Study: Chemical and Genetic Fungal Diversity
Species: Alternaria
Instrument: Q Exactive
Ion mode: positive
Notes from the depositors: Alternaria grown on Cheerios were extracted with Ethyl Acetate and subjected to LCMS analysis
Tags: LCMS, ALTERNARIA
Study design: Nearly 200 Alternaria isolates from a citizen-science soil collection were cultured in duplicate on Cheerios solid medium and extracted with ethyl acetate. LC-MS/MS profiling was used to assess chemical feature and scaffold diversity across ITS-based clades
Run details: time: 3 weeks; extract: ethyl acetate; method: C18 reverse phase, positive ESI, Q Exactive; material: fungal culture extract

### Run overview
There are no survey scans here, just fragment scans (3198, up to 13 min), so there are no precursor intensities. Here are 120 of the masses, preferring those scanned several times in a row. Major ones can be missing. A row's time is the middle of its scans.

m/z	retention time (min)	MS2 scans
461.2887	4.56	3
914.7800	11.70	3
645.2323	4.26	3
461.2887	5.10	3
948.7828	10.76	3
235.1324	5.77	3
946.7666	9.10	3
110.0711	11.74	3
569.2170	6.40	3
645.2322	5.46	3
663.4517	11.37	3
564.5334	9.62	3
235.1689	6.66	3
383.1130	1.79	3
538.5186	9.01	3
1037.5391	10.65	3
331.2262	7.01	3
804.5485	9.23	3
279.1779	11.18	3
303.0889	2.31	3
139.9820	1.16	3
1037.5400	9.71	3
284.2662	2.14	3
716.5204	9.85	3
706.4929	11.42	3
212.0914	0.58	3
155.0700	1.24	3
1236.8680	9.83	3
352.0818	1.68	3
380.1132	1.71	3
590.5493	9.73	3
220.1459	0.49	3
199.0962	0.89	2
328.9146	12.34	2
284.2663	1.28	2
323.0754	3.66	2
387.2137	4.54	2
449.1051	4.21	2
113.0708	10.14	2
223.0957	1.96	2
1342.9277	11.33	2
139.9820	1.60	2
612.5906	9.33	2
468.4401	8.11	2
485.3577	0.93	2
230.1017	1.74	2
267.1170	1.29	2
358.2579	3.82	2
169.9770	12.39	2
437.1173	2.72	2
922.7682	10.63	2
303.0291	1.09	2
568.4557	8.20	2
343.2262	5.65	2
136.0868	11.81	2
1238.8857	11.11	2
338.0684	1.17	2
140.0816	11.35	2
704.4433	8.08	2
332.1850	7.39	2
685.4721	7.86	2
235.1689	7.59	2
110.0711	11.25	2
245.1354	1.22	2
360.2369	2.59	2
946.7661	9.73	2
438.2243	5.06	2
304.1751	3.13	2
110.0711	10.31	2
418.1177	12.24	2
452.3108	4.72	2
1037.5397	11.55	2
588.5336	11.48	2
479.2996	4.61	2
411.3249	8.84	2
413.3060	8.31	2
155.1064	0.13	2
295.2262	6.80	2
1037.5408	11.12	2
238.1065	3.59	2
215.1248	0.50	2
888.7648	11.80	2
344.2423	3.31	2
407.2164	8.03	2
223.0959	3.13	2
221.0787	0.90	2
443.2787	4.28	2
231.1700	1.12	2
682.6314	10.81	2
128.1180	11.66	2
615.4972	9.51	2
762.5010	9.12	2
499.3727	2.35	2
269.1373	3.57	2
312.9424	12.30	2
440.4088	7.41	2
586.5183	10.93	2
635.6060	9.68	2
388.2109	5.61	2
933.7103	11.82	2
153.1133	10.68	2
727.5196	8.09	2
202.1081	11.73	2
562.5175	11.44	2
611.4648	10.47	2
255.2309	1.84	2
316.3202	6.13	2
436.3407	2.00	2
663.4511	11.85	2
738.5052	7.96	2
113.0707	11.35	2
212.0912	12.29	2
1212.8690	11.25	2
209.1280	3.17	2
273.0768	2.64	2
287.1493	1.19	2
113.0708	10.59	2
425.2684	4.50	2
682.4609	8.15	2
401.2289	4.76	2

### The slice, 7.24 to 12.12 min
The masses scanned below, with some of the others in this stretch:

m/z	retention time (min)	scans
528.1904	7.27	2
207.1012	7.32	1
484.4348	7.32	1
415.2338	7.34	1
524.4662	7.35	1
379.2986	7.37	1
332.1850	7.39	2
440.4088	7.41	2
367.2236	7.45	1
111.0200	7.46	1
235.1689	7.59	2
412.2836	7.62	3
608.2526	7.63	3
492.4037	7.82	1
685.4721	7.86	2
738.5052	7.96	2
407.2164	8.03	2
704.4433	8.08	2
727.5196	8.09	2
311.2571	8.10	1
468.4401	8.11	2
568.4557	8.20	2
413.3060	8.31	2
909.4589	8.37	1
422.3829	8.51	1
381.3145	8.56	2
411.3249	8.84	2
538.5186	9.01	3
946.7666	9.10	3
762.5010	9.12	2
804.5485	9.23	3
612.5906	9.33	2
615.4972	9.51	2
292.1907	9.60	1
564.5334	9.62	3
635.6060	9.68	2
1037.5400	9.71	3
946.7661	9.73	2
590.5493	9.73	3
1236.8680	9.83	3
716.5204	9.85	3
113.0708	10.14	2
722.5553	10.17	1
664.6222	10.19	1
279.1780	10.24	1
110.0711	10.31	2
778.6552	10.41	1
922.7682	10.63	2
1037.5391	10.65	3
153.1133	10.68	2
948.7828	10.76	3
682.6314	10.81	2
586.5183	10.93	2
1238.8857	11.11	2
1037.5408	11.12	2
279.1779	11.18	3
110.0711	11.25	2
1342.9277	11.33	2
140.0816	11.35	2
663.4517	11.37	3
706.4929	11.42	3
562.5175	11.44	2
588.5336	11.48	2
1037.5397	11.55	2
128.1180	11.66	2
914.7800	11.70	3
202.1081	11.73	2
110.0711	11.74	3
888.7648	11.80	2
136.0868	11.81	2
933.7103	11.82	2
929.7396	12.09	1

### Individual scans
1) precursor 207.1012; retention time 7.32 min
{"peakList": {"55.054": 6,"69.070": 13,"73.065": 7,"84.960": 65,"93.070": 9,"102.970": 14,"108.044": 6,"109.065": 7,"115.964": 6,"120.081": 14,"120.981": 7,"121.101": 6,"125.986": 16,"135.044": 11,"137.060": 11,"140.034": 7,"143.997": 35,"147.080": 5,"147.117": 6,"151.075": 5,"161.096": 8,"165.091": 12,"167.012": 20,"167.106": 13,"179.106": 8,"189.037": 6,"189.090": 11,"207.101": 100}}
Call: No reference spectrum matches. No formula scored well. Precursor loses H2O to 189.090, CO to 179.106, C2H2O to 165.091, CH2O2 to 161.096. Fragments with one fitting formula: 151.075 C9H11O2+, 147.117 C11H15+, 137.060 C8H9O2+, 109.065 C7H9O+, 93.070 C7H9+, 73.065 C4H9O+, 69.070 C5H9+, 55.054 C4H7+.

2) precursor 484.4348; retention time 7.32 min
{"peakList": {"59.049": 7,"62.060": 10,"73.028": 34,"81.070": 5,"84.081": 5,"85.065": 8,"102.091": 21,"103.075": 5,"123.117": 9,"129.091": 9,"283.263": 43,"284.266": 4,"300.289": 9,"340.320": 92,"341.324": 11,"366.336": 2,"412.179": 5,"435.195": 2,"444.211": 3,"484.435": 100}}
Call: Ion formula probably C29H58NO4+.
Assigned peaks: m/z 59.049 C3H7O+ | m/z 62.060 C2H8NO+ | m/z 73.028 C3H5O2+ | m/z 81.070 C6H9+ | m/z 84.081 C5H10N+ | m/z 85.065 C5H9O+ | m/z 102.091 C5H12NO+ | m/z 103.075 C5H11O2+ | m/z 123.117 C9H15+ | m/z 129.091 C7H13O2+ | m/z 283.263 C18H35O2+ | m/z 300.289 C18H38NO2+ | m/z 340.320 C21H42NO2+ | m/z 484.435 C29H58NO4+ precursor

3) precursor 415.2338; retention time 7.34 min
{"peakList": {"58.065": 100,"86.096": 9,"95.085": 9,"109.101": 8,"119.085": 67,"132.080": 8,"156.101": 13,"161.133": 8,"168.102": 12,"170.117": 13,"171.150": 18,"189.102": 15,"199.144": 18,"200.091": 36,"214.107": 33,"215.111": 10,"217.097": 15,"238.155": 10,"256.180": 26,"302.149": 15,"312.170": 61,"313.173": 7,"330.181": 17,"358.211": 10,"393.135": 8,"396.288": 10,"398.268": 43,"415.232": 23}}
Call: [M+H]+ of C22H30N4O4; a weak lead is Tentoxin, CC(C)CC1NC(=O)C(C)N(C)C(=O)CNC(=O)C(=Cc2ccccc2)N(C)C1=O or something close to it. Class: Carboxylic acids and derivatives.
Assigned peaks: m/z 58.065 C3H8N+ | m/z 86.096 C5H12N+ | m/z 95.085 C7H11+ | m/z 109.101 C8H13+ | m/z 119.085 C9H11+ | m/z 132.080 C9H10N+ | m/z 156.101 C8H14NO2+ | m/z 161.133 C12H17+ | m/z 168.102 C9H14NO2+ | m/z 170.117 C9H16NO2+ | m/z 171.150 C9H19N2O+ | m/z 189.102 C11H13N2O+ | m/z 199.144 C10H19N2O2+ | m/z 200.091 C9H14NO4+ | m/z 214.107 C10H16NO4+ | m/z 217.097 C12H13N2O2+ | m/z 238.155 C12H20N3O2+ | m/z 256.180 C16H22N3+ | m/z 302.149 C16H20N3O3+ | m/z 312.170 C18H22N3O2+ | m/z 330.181 C18H24N3O3+ loss of C4H7NO | m/z 358.211 C20H28N3O3+ loss of C2H3NO | m/z 415.232 C22H31N4O4+ precursor

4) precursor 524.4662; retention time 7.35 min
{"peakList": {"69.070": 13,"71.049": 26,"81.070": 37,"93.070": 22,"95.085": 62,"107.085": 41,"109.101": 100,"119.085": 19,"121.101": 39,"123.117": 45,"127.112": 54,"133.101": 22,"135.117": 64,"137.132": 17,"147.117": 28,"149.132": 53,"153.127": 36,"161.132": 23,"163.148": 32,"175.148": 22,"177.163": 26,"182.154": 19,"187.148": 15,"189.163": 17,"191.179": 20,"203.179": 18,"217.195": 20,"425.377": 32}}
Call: Ion formula probably C32H62NO4+.
Assigned peaks: m/z 69.070 C5H9+ | m/z 71.049 C4H7O+ | m/z 81.070 C6H9+ | m/z 93.070 C7H9+ | m/z 95.085 C7H11+ | m/z 107.085 C8H11+ | m/z 109.101 C8H13+ | m/z 119.085 C9H11+ | m/z 123.117 C9H15+ | m/z 127.112 C8H15O+ | m/z 133.101 C10H13+ | m/z 135.117 C10H15+ | m/z 137.132 C10H17+ | m/z 147.117 C11H15+ | m/z 149.132 C11H17+ | m/z 153.127 C10H17O+ | m/z 161.132 C12H17+ | m/z 163.148 C12H19+ | m/z 175.148 C13H19+ | m/z 177.163 C13H21+ | m/z 182.154 C11H20NO+ | m/z 187.148 C14H19+ | m/z 189.163 C14H21+ | m/z 191.179 C14H23+ | m/z 203.179 C15H23+ | m/z 217.195 C16H25+ | m/z 425.377 C30H49O+

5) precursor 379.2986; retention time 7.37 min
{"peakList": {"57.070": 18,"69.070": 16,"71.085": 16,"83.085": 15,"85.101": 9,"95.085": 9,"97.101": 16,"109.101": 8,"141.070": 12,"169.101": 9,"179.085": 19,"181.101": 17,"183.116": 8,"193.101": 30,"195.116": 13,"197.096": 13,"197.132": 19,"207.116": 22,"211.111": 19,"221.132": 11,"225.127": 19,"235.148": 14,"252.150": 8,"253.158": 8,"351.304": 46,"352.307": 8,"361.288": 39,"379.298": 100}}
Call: The ion is C27H39O+.
Assigned peaks: m/z 57.070 C4H9+ | m/z 69.070 C5H9+ | m/z 71.085 C5H11+ | m/z 83.085 C6H11+ | m/z 85.101 C6H13+ | m/z 95.085 C7H11+ | m/z 97.101 C7H13+ | m/z 109.101 C8H13+ | m/z 141.070 C11H9+ | m/z 169.101 C13H13+ | m/z 179.085 C14H11+ | m/z 181.101 C14H13+ | m/z 183.116 C14H15+ | m/z 193.101 C15H13+ | m/z 195.116 C15H15+ | m/z 197.096 C14H13O+ | m/z 197.132 C15H17+ | m/z 207.116 C16H15+ | m/z 211.111 C15H15O+ | m/z 221.132 C17H17+ | m/z 225.127 C16H17O+ | m/z 235.148 C18H19+ | m/z 252.150 C18H20O+• | m/z 253.158 C18H21O+ | m/z 351.304 C26H39+ loss of CO | m/z 361.288 C27H37+ loss of H2O | m/z 379.298 C27H39O+ precursor

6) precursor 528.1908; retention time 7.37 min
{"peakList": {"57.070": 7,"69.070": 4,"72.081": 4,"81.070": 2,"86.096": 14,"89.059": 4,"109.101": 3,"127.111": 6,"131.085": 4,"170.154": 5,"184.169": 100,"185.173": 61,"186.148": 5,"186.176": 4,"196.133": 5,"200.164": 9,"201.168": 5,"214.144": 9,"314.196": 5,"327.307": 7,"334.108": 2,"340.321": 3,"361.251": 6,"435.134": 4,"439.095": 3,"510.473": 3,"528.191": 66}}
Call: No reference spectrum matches. No formula scored well. Fragments with one fitting formula: 170.154 C10H20NO+, 127.111 C8H15O+, 86.096 C5H12N+, 57.070 C4H9+.

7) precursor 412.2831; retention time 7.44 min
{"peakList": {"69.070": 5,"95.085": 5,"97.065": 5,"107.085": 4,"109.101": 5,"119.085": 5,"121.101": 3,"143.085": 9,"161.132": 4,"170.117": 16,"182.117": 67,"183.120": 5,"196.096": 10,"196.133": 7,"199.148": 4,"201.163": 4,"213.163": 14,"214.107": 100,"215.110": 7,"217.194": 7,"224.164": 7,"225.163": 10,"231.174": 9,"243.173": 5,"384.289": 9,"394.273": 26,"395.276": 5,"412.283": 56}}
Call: The ion is C26H38NO3+. Class: Prenol lipids.
Assigned peaks: m/z 69.070 C5H9+ | m/z 95.085 C7H11+ | m/z 97.065 C6H9O+ | m/z 109.101 C8H13+ | m/z 119.085 C9H11+ | m/z 143.085 C11H11+ | m/z 161.132 C12H17+ | m/z 170.117 C9H16NO2+ | m/z 182.117 C10H16NO2+ | m/z 196.096 C10H14NO3+ | m/z 196.133 C11H18NO2+ | m/z 201.163 C15H21+ | m/z 213.163 C16H21+ | m/z 217.194 C16H25+ | m/z 224.164 C13H22NO2+ | m/z 225.163 C17H21+ | m/z 231.174 C16H23O+ | m/z 243.173 C17H23O+ | m/z 384.289 C25H38NO2+ loss of CO | m/z 394.273 C26H36NO2+ loss of H2O | m/z 412.283 C26H38NO3+ precursor

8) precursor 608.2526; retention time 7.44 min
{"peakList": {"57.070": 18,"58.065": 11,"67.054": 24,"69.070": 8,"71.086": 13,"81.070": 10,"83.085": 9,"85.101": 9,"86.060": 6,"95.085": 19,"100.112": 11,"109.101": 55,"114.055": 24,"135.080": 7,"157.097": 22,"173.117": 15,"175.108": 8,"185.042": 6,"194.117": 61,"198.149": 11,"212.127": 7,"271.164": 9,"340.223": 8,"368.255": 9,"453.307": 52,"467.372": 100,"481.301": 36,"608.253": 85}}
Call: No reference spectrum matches. No formula scored well. Fragments with one fitting formula: 173.117 C9H17O3+, 157.097 C7H13N2O2+, 135.080 C9H11O+, 114.055 C5H8NO2+, 109.101 C8H13+, 100.112 C6H14N+, 95.085 C7H11+, 86.060 C4H8NO+, 85.101 C6H13+, 83.085 C6H11+, 81.070 C6H9+, 71.086 C5H11+, 69.070 C5H9+, 67.054 C5H7+, 58.065 C3H8N+, 57.070 C4H9+.

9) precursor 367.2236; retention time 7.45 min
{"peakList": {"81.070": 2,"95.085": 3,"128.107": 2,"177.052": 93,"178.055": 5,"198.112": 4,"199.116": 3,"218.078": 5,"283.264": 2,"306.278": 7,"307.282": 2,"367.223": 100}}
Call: Ion formula probably C22H32NaO3+. Class: Prenol lipids.
Assigned peaks: m/z 177.052 C8H10NaO3+ | m/z 367.223 C22H32NaO3+ precursor
Ranked candidates for C22H32O3 [M+Na]+: 0.19 Tricycloalternarene 4a, COC1CCC(=O)C2=C1OC1(C)CC=C(C(C)CCC=C(C)C)C1C2 | 0.16 Tricycloalternarene 4b, COC1CCC2=C(CC3C(C(C)CCC=C(C)C)=CCC3(C)O2)C1=O | 0.65 something else

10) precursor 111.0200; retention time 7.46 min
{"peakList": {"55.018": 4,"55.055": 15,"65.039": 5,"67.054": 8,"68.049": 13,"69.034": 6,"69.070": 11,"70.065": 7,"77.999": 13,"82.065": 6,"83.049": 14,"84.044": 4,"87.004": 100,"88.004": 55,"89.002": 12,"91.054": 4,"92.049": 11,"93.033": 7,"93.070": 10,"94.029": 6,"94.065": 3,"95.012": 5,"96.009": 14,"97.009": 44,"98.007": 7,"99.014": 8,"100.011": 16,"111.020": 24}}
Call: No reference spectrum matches. No formula scored well.

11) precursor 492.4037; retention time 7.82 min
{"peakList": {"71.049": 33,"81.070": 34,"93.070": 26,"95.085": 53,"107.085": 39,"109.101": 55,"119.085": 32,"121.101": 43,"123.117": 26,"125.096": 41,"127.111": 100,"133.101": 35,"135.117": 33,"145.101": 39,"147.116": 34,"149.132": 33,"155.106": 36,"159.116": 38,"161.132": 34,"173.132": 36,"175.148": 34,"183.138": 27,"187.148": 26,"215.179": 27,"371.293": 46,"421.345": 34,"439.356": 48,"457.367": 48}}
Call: C30H54NO4+; most likely C30H50O4 as [M+NH4]+. No structure assigned.
Assigned peaks: m/z 71.049 C4H7O+ | m/z 81.070 C6H9+ | m/z 93.070 C7H9+ | m/z 95.085 C7H11+ | m/z 107.085 C8H11+ | m/z 109.101 C8H13+ | m/z 119.085 C9H11+ | m/z 123.117 C9H15+ | m/z 125.096 C8H13O+ | m/z 127.111 C8H15O+ | m/z 133.101 C10H13+ | m/z 135.117 C10H15+ | m/z 145.101 C11H13+ | m/z 147.116 C11H15+ | m/z 149.132 C11H17+ | m/z 155.106 C9H15O2+ | m/z 159.116 C12H15+ | m/z 161.132 C12H17+ | m/z 173.132 C13H17+ | m/z 175.148 C13H19+ | m/z 183.138 C11H19O2+ | m/z 187.148 C14H19+ | m/z 215.179 C16H23+ | m/z 421.345 C30H45O+ | m/z 439.356 C30H47O2+ loss of 2 H2O + NH3 | m/z 457.367 C30H49O3+ loss of H2O + NH3

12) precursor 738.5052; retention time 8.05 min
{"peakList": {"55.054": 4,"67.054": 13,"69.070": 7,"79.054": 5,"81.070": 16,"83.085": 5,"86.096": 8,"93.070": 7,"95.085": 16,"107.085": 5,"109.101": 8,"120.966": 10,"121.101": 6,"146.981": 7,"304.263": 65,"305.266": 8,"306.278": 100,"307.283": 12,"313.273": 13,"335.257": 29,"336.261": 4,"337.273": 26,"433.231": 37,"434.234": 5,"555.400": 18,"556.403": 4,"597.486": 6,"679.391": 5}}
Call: A weak lead: PE 34:2, C39H74NO8P, [M+Na]+.
Assigned peaks: m/z 55.054 C4H7+ | m/z 67.054 C5H7+ | m/z 69.070 C5H9+ | m/z 79.054 C6H7+ | m/z 81.070 C6H9+ | m/z 83.085 C6H11+ | m/z 86.096 C5H12N+ | m/z 93.070 C7H9+ | m/z 95.085 C7H11+ | m/z 107.085 C8H11+ | m/z 109.101 C8H13+ | m/z 146.981 C2H5NaO4P+ | m/z 304.263 C20H34NO+ | m/z 306.278 C20H36NO+ | m/z 313.273 C19H37O3+ | m/z 335.257 C21H35O3+ | m/z 337.273 C21H37O3+ | m/z 433.231 C19H39NaO7P+

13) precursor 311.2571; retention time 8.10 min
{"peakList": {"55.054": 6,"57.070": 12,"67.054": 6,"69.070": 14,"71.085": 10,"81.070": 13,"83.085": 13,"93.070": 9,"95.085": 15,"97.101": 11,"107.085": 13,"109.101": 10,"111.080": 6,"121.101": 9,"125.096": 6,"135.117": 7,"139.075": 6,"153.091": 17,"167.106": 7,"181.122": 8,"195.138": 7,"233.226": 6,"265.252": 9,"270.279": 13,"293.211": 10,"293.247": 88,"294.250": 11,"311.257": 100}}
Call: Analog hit: FA 18:1 | [M+H-H2O]+ | delta +46.0055 | +CH2O2. 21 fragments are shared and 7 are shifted. That gives C19H35O3+. The formula is firmer than the structure.
Assigned peaks: m/z 55.054 C4H7+ | m/z 57.070 C4H9+ | m/z 67.054 C5H7+ | m/z 69.070 C5H9+ | m/z 71.085 C5H11+ | m/z 81.070 C6H9+ | m/z 83.085 C6H11+ | m/z 93.070 C7H9+ | m/z 95.085 C7H11+ | m/z 97.101 C7H13+ | m/z 107.085 C8H11+ | m/z 109.101 C8H13+ | m/z 111.080 C7H11O+ | m/z 125.096 C8H13O+ | m/z 135.117 C10H15+ | m/z 139.075 C8H11O2+ | m/z 153.091 C9H13O2+ | m/z 167.106 C10H15O2+ | m/z 181.122 C11H17O2+ | m/z 195.138 C12H19O2+ | m/z 265.252 C18H33O+ loss of CH2O2 | m/z 293.247 C19H33O2+ loss of H2O | m/z 311.257 C19H35O3+ precursor

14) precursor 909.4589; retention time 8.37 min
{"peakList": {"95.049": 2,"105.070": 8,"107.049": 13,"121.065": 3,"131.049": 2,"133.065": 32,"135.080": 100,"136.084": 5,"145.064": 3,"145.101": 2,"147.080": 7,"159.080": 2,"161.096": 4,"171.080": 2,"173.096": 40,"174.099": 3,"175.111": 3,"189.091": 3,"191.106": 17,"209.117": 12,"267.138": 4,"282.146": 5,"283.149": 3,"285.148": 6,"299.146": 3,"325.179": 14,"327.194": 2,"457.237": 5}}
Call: Tentatively CC(C)(c1ccc(OCC(O)COc2ccc(C(C)(C)c3ccc(OCC4CO4)cc3)cc2)cc1)c1ccc(OCC(O)COc2ccc(C(C)(C)c3ccc(OCC4CO4)cc3)cc2)cc1 (C57H64O10, [M+H]+).
Assigned peaks: m/z 105.070 C8H9+ | m/z 107.049 C7H7O+ | m/z 133.065 C9H9O+ | m/z 135.080 C9H11O+ | m/z 147.080 C10H11O+ | m/z 161.096 C11H13O+ | m/z 173.096 C12H13O+ | m/z 191.106 C12H15O2+ | m/z 209.117 C12H17O3+ | m/z 285.148 C18H21O3+ | m/z 325.179 C21H25O3+ | m/z 457.237 C30H33O4+
Ranked candidates for C57H64O10 [M+H]+: 0.56 CC(C)(c1ccc(OCC(O)COc2ccc(C(C)(C)c3ccc(OCC4CO4)cc3)cc2)cc1)c1ccc(OCC(O)COc2ccc(C(C)(C)c3ccc(OCC4CO4)cc3)cc2)cc1 | 0.44 something else

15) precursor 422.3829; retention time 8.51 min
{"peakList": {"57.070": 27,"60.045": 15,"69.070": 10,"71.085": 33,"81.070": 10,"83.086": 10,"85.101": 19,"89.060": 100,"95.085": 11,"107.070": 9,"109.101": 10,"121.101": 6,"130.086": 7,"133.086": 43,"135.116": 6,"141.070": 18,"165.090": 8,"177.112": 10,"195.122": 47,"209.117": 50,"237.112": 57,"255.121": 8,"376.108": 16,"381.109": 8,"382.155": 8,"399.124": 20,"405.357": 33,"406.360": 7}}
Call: C23H52NO5+; most likely C23H48O5 as [M+NH4]+. No structure assigned.
Assigned peaks: m/z 57.070 C4H9+ | m/z 69.070 C5H9+ | m/z 71.085 C5H11+ | m/z 81.070 C6H9+ | m/z 83.086 C6H11+ | m/z 85.101 C6H13+ | m/z 95.085 C7H11+ | m/z 107.070 C4H11O3+ | m/z 109.101 C8H13+ | m/z 135.116 C10H15+ | m/z 195.122 C8H19O5+ | m/z 405.357 C23H49O5+ loss of NH3
Ranked candidates for C23H48O5 [M+NH4]+: 0.44 2-[2-[2-(2-pentadecoxyethoxy)ethoxy]ethoxy]ethanol, CCCCCCCCCCCCCCCOCCOCCOCCOCCO | 0.56 something else

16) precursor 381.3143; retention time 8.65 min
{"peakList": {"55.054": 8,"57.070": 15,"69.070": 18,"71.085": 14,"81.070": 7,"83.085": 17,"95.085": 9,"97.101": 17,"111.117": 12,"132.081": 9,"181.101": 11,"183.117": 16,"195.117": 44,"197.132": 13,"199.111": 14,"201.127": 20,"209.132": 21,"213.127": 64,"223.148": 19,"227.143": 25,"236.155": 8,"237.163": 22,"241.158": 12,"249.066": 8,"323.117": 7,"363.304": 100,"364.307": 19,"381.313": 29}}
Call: The ion is C27H41O+.
Assigned peaks: m/z 55.054 C4H7+ | m/z 57.070 C4H9+ | m/z 69.070 C5H9+ | m/z 71.085 C5H11+ | m/z 81.070 C6H9+ | m/z 83.085 C6H11+ | m/z 95.085 C7H11+ | m/z 97.101 C7H13+ | m/z 111.117 C8H15+ | m/z 181.101 C14H13+ | m/z 183.117 C14H15+ | m/z 195.117 C15H15+ | m/z 197.132 C15H17+ | m/z 199.111 C14H15O+ | m/z 201.127 C14H17O+ | m/z 209.132 C16H17+ | m/z 213.127 C15H17O+ | m/z 223.148 C17H19+ | m/z 227.143 C16H19O+ | m/z 237.163 C18H21+ | m/z 241.158 C17H21O+ | m/z 363.304 C27H39+ loss of H2O | m/z 381.313 C27H41O+ precursor

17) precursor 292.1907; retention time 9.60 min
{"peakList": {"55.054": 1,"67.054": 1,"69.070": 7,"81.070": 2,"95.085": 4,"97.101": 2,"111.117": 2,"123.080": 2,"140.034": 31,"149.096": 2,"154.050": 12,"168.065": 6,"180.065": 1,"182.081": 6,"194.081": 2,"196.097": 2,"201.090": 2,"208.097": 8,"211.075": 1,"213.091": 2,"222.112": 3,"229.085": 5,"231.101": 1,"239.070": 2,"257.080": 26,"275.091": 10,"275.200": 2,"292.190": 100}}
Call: C17H26NO3+; most likely C17H25NO3 as [M+H]+. No structure assigned.
Assigned peaks: m/z 55.054 C4H7+ | m/z 67.054 C5H7+ | m/z 69.070 C5H9+ | m/z 81.070 C6H9+ | m/z 95.085 C7H11+ | m/z 97.101 C7H13+ | m/z 111.117 C8H15+ | m/z 123.080 C8H11O+ | m/z 140.034 C6H6NO3+ | m/z 149.096 C10H13O+ | m/z 154.050 C7H8NO3+ | m/z 168.065 C8H10NO3+ | m/z 180.065 C9H10NO3+ | m/z 182.081 C9H12NO3+ | m/z 194.081 C10H12NO3+ loss of C7H14 | m/z 196.097 C10H14NO3+ loss of C7H12 | m/z 208.097 C11H14NO3+ loss of C6H12 | m/z 222.112 C12H16NO3+ loss of C5H10 | m/z 292.190 C17H26NO3+ precursor
Ranked candidates for C17H25NO3 [M+H]+: 0.22 Fusaricide, CCC1Oc2ccn(O)c(=O)c2C2C(C)CC(C)CC12C | 0.03 Chromenopyridin A, COn1ccc2c(c1=O)C1C(C)CC(C)CC1(C)C(C)O2 | 0.03 CCC1CC(C)CC2(C)C(C)Oc3ccn(O)c(=O)c3C12 (in silico) | 0.72 something else

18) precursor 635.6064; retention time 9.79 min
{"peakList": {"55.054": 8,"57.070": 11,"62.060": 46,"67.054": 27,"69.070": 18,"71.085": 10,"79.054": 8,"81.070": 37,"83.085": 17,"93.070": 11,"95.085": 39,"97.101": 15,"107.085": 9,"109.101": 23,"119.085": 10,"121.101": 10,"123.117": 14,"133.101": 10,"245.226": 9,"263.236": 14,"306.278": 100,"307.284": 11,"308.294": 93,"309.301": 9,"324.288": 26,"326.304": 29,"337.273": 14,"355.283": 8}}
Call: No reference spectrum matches. Formula candidates: C40H79N2O3+, score 0.51. Top candidate: [M+H]+ of C40H78N2O3. Under C40H79N2O3+: assigned product ions: 337.273 C21H37O3+, 326.304 C20H40NO2+, 324.288 C20H38NO2+, 308.294 C20H38NO+, 306.278 C20H36NO+, 263.236 C18H31O+, 245.226 C18H29+, 133.101 C10H13+, 123.117 C9H15+, 119.085 C9H11+, 109.101 C8H13+, 107.085 C8H11+, 97.101 C7H13+, 95.085 C7H11+, 93.070 C7H9+, 83.085 C6H11+, 81.070 C6H9+, 79.054 C6H7+, 71.085 C5H11+, 69.070 C5H9+, 67.054 C5H7+, 62.060 C2H8NO+, 57.070 C4H9+, 55.054 C4H7+.

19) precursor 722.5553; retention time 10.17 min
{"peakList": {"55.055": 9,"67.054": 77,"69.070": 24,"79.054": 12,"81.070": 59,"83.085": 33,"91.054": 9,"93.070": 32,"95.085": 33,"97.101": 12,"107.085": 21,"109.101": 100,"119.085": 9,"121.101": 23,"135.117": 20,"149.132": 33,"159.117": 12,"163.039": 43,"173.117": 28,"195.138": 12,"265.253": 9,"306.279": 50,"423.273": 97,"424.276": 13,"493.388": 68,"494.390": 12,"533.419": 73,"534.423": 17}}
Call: The ion is C42H76NO8+. Class: Glycerolipids.
Assigned peaks: m/z 55.055 C4H7+ | m/z 67.054 C5H7+ | m/z 69.070 C5H9+ | m/z 79.054 C6H7+ | m/z 81.070 C6H9+ | m/z 83.085 C6H11+ | m/z 91.054 C7H7+ | m/z 93.070 C7H9+ | m/z 95.085 C7H11+ | m/z 97.101 C7H13+ | m/z 107.085 C8H11+ | m/z 109.101 C8H13+ | m/z 119.085 C9H11+ | m/z 135.117 C10H15+ | m/z 149.132 C11H17+ | m/z 159.117 C12H15+ | m/z 163.039 C9H7O3+ | m/z 173.117 C9H17O3+ | m/z 195.138 C12H19O2+ | m/z 265.253 C18H33O+ | m/z 306.279 C20H36NO+ | m/z 423.273 C24H39O6+ | m/z 493.388 C30H53O5+ | m/z 533.419 C33H57O5+

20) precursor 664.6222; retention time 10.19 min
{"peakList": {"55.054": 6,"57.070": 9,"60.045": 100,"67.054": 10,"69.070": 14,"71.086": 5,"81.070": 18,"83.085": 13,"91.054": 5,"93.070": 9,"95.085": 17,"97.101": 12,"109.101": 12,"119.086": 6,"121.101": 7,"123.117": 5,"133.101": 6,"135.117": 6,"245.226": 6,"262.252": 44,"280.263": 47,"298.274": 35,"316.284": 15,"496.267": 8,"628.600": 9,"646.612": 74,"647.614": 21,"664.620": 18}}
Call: The ion is C42H82NO4+.
Assigned peaks: m/z 55.054 C4H7+ | m/z 57.070 C4H9+ | m/z 60.045 C2H6NO+ | m/z 67.054 C5H7+ | m/z 69.070 C5H9+ | m/z 71.086 C5H11+ | m/z 81.070 C6H9+ | m/z 83.085 C6H11+ | m/z 91.054 C7H7+ | m/z 93.070 C7H9+ | m/z 95.085 C7H11+ | m/z 97.101 C7H13+ | m/z 109.101 C8H13+ | m/z 119.086 C9H11+ | m/z 123.117 C9H15+ | m/z 133.101 C10H13+ | m/z 135.117 C10H15+ | m/z 245.226 C18H29+ | m/z 262.252 C18H32N+ | m/z 280.263 C18H34NO+ | m/z 298.274 C18H36NO2+ | m/z 316.284 C18H38NO3+ | m/z 628.600 C42H78NO2+ loss of 2 H2O | m/z 646.612 C42H80NO3+ loss of H2O | m/z 664.620 C42H82NO4+ precursor

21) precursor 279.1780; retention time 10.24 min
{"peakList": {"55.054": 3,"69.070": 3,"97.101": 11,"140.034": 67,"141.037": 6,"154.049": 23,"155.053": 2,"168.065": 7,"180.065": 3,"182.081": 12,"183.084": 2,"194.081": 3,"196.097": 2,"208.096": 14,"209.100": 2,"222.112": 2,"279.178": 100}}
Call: C16H24NO3+; most likely C16H23NO3 as [M+H]+. No structure assigned. What was isolated is the M+1 isotope of that ion.

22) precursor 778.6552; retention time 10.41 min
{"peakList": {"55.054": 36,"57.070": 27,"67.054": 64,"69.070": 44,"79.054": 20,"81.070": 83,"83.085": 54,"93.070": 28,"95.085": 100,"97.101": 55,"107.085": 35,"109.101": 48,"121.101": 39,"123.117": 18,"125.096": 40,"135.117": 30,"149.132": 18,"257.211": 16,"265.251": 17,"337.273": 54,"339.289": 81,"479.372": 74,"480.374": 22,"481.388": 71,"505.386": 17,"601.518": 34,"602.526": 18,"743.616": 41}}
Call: Ion formula probably C47H88NO7+.
Assigned peaks: m/z 55.054 C4H7+ | m/z 57.070 C4H9+ | m/z 67.054 C5H7+ | m/z 69.070 C5H9+ | m/z 79.054 C6H7+ | m/z 81.070 C6H9+ | m/z 83.085 C6H11+ | m/z 93.070 C7H9+ | m/z 95.085 C7H11+ | m/z 97.101 C7H13+ | m/z 107.085 C8H11+ | m/z 109.101 C8H13+ | m/z 123.117 C9H15+ | m/z 125.096 C8H13O+ | m/z 135.117 C10H15+ | m/z 149.132 C11H17+ | m/z 257.211 C15H29O3+ | m/z 265.251 C18H33O+ | m/z 337.273 C21H37O3+ | m/z 339.289 C21H39O3+ | m/z 479.372 C29H51O5+ | m/z 481.388 C29H53O5+ | m/z 601.518 C39H69O4+ | m/z 602.526 C39H70O4+• | m/z 743.616 C47H83O6+ loss of H2O + NH3

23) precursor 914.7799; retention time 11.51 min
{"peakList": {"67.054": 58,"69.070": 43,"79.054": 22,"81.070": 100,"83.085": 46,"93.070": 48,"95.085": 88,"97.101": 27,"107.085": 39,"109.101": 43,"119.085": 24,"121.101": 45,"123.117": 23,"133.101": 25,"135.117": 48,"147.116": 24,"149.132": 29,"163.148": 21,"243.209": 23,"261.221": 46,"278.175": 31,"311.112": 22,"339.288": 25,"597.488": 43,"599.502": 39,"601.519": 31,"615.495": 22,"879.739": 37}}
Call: The ion is C57H104NO7+. Class: Glycerolipids.
Assigned peaks: m/z 67.054 C5H7+ | m/z 69.070 C5H9+ | m/z 79.054 C6H7+ | m/z 81.070 C6H9+ | m/z 83.085 C6H11+ | m/z 93.070 C7H9+ | m/z 95.085 C7H11+ | m/z 97.101 C7H13+ | m/z 107.085 C8H11+ | m/z 109.101 C8H13+ | m/z 119.085 C9H11+ | m/z 123.117 C9H15+ | m/z 133.101 C10H13+ | m/z 135.117 C10H15+ | m/z 147.116 C11H15+ | m/z 149.132 C11H17+ | m/z 163.148 C12H19+ | m/z 243.209 C18H27+ | m/z 261.221 C18H29O+ | m/z 278.175 C16H24NO3+ | m/z 311.112 C15H19O7+ | m/z 339.288 C21H39O3+ | m/z 597.488 C39H65O4+ | m/z 599.502 C39H67O4+ | m/z 601.519 C39H69O4+ | m/z 879.739 C57H99O6+ loss of H2O + NH3

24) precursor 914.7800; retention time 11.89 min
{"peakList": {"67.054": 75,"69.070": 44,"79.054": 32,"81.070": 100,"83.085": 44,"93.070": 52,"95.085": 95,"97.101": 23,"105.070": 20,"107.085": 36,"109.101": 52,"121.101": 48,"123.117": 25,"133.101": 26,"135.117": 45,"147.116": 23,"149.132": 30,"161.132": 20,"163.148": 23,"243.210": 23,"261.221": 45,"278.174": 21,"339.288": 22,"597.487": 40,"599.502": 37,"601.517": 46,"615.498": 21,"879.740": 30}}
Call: The ion is C57H104NO7+. Class: Glycerolipids.
Assigned peaks: m/z 67.054 C5H7+ | m/z 69.070 C5H9+ | m/z 79.054 C6H7+ | m/z 81.070 C6H9+ | m/z 83.085 C6H11+ | m/z 93.070 C7H9+ | m/z 95.085 C7H11+ | m/z 97.101 C7H13+ | m/z 105.070 C8H9+ | m/z 107.085 C8H11+ | m/z 109.101 C8H13+ | m/z 123.117 C9H15+ | m/z 133.101 C10H13+ | m/z 135.117 C10H15+ | m/z 147.116 C11H15+ | m/z 149.132 C11H17+ | m/z 161.132 C12H17+ | m/z 163.148 C12H19+ | m/z 243.210 C18H27+ | m/z 261.221 C18H29O+ | m/z 278.174 C16H24NO3+ | m/z 339.288 C21H39O3+ | m/z 597.487 C39H65O4+ | m/z 599.502 C39H67O4+ | m/z 601.517 C39H69O4+ | m/z 615.498 C39H67O5+ | m/z 879.740 C57H99O6+ loss of H2O + NH3

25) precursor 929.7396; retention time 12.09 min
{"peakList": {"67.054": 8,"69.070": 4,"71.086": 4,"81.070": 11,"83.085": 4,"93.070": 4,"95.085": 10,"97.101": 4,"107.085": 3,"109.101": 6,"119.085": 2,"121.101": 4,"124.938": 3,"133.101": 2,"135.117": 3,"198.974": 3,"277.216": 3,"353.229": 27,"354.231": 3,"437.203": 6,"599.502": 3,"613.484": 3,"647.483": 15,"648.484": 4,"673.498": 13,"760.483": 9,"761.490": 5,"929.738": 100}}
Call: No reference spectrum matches. No formula scored well. Fragments with one fitting formula: 135.117 C10H15+, 133.101 C10H13+, 119.085 C9H11+, 109.101 C8H13+, 107.085 C8H11+, 97.101 C7H13+, 95.085 C7H11+, 93.070 C7H9+, 83.085 C6H11+, 81.070 C6H9+, 71.086 C5H11+, 69.070 C5H9+, 67.054 C5H7+.

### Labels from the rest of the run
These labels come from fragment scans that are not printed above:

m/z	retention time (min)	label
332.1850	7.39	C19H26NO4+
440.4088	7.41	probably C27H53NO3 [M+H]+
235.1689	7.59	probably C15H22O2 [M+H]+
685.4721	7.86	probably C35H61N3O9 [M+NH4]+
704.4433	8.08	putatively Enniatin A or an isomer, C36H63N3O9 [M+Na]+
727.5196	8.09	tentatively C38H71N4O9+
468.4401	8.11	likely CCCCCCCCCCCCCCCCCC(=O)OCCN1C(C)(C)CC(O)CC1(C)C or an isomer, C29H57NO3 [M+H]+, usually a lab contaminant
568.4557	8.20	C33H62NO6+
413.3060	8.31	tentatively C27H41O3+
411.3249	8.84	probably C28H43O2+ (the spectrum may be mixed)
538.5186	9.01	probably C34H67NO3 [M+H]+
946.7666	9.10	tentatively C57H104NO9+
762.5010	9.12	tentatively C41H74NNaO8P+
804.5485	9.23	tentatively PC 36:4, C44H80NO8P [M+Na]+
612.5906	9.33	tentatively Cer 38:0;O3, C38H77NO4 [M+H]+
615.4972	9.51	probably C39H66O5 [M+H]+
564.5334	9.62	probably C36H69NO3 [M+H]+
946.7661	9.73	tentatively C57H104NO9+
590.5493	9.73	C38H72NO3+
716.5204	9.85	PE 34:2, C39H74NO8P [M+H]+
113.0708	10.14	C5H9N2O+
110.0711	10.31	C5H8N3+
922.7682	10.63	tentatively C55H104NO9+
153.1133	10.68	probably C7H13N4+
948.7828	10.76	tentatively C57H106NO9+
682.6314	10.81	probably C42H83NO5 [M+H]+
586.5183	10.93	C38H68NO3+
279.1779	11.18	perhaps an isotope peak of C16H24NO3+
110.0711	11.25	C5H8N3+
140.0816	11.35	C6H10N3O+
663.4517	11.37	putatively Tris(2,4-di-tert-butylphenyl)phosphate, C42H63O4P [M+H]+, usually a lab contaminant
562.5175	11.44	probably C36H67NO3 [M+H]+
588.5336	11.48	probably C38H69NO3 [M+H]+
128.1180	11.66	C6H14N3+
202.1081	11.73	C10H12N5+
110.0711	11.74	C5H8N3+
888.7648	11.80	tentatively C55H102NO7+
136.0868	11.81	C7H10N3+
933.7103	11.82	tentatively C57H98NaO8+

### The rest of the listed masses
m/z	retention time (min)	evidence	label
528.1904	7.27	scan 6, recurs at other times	unknown (perhaps background, or a peak's tail)
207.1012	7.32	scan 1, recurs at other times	unknown (perhaps background, or a peak's tail)
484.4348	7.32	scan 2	tentatively C29H58NO4+
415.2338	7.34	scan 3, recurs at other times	tentatively Tentoxin or an isomer, C22H30N4O4 [M+H]+ (perhaps background, or a peak's tail)
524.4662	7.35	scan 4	tentatively C32H62NO4+
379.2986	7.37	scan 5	C27H39O+
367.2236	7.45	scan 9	tentatively C22H32NaO3+
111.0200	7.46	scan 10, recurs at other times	unknown (perhaps background, or a peak's tail)
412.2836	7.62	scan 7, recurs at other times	C26H38NO3+ (perhaps background, or a peak's tail)
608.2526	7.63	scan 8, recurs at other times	unknown (perhaps background, or a peak's tail)
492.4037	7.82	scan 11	probably C30H50O4 [M+NH4]+
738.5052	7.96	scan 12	tentatively PE 34:2, C39H74NO8P [M+Na]+
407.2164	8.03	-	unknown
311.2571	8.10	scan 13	C19H35O3+
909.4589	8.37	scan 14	tentatively CC(C)(c1ccc(OCC(O)COc2ccc(C(C)(C)c3ccc(OCC4CO4)cc3)cc2)cc1)c1ccc(OCC(O)COc2ccc(C(C)(C)c3ccc(OCC4CO4)cc3)cc2)cc1, C57H64O10 [M+H]+, usually a lab contaminant
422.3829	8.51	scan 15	probably C23H48O5 [M+NH4]+
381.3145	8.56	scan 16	C27H41O+
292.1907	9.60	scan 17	probably C17H25NO3 [M+H]+
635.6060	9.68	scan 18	unknown
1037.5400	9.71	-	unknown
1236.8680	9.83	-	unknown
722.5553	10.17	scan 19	C42H76NO8+
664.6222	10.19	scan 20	C42H82NO4+
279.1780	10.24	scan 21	perhaps an isotope peak of C16H24NO3+
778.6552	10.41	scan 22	tentatively C47H88NO7+
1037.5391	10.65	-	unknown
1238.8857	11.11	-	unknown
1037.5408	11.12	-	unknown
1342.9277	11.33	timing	probably [2M+NH4]+ of the molecule that gives 663.4517 (putatively Tris(2,4-di-tert-butylphenyl)phosphate), usually a lab contaminant
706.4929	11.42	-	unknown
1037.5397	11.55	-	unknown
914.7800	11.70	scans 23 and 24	C57H104NO7+
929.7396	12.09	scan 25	unknown

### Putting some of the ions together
- At 11.37 min, 2 masses probably come from one molecule, putatively Tris(2,4-di-tert-butylphenyl)phosphate (C42H63O4P), usually a lab contaminant: 663.4517 [M+H]+ and 1342.9277 [2M+NH4]+.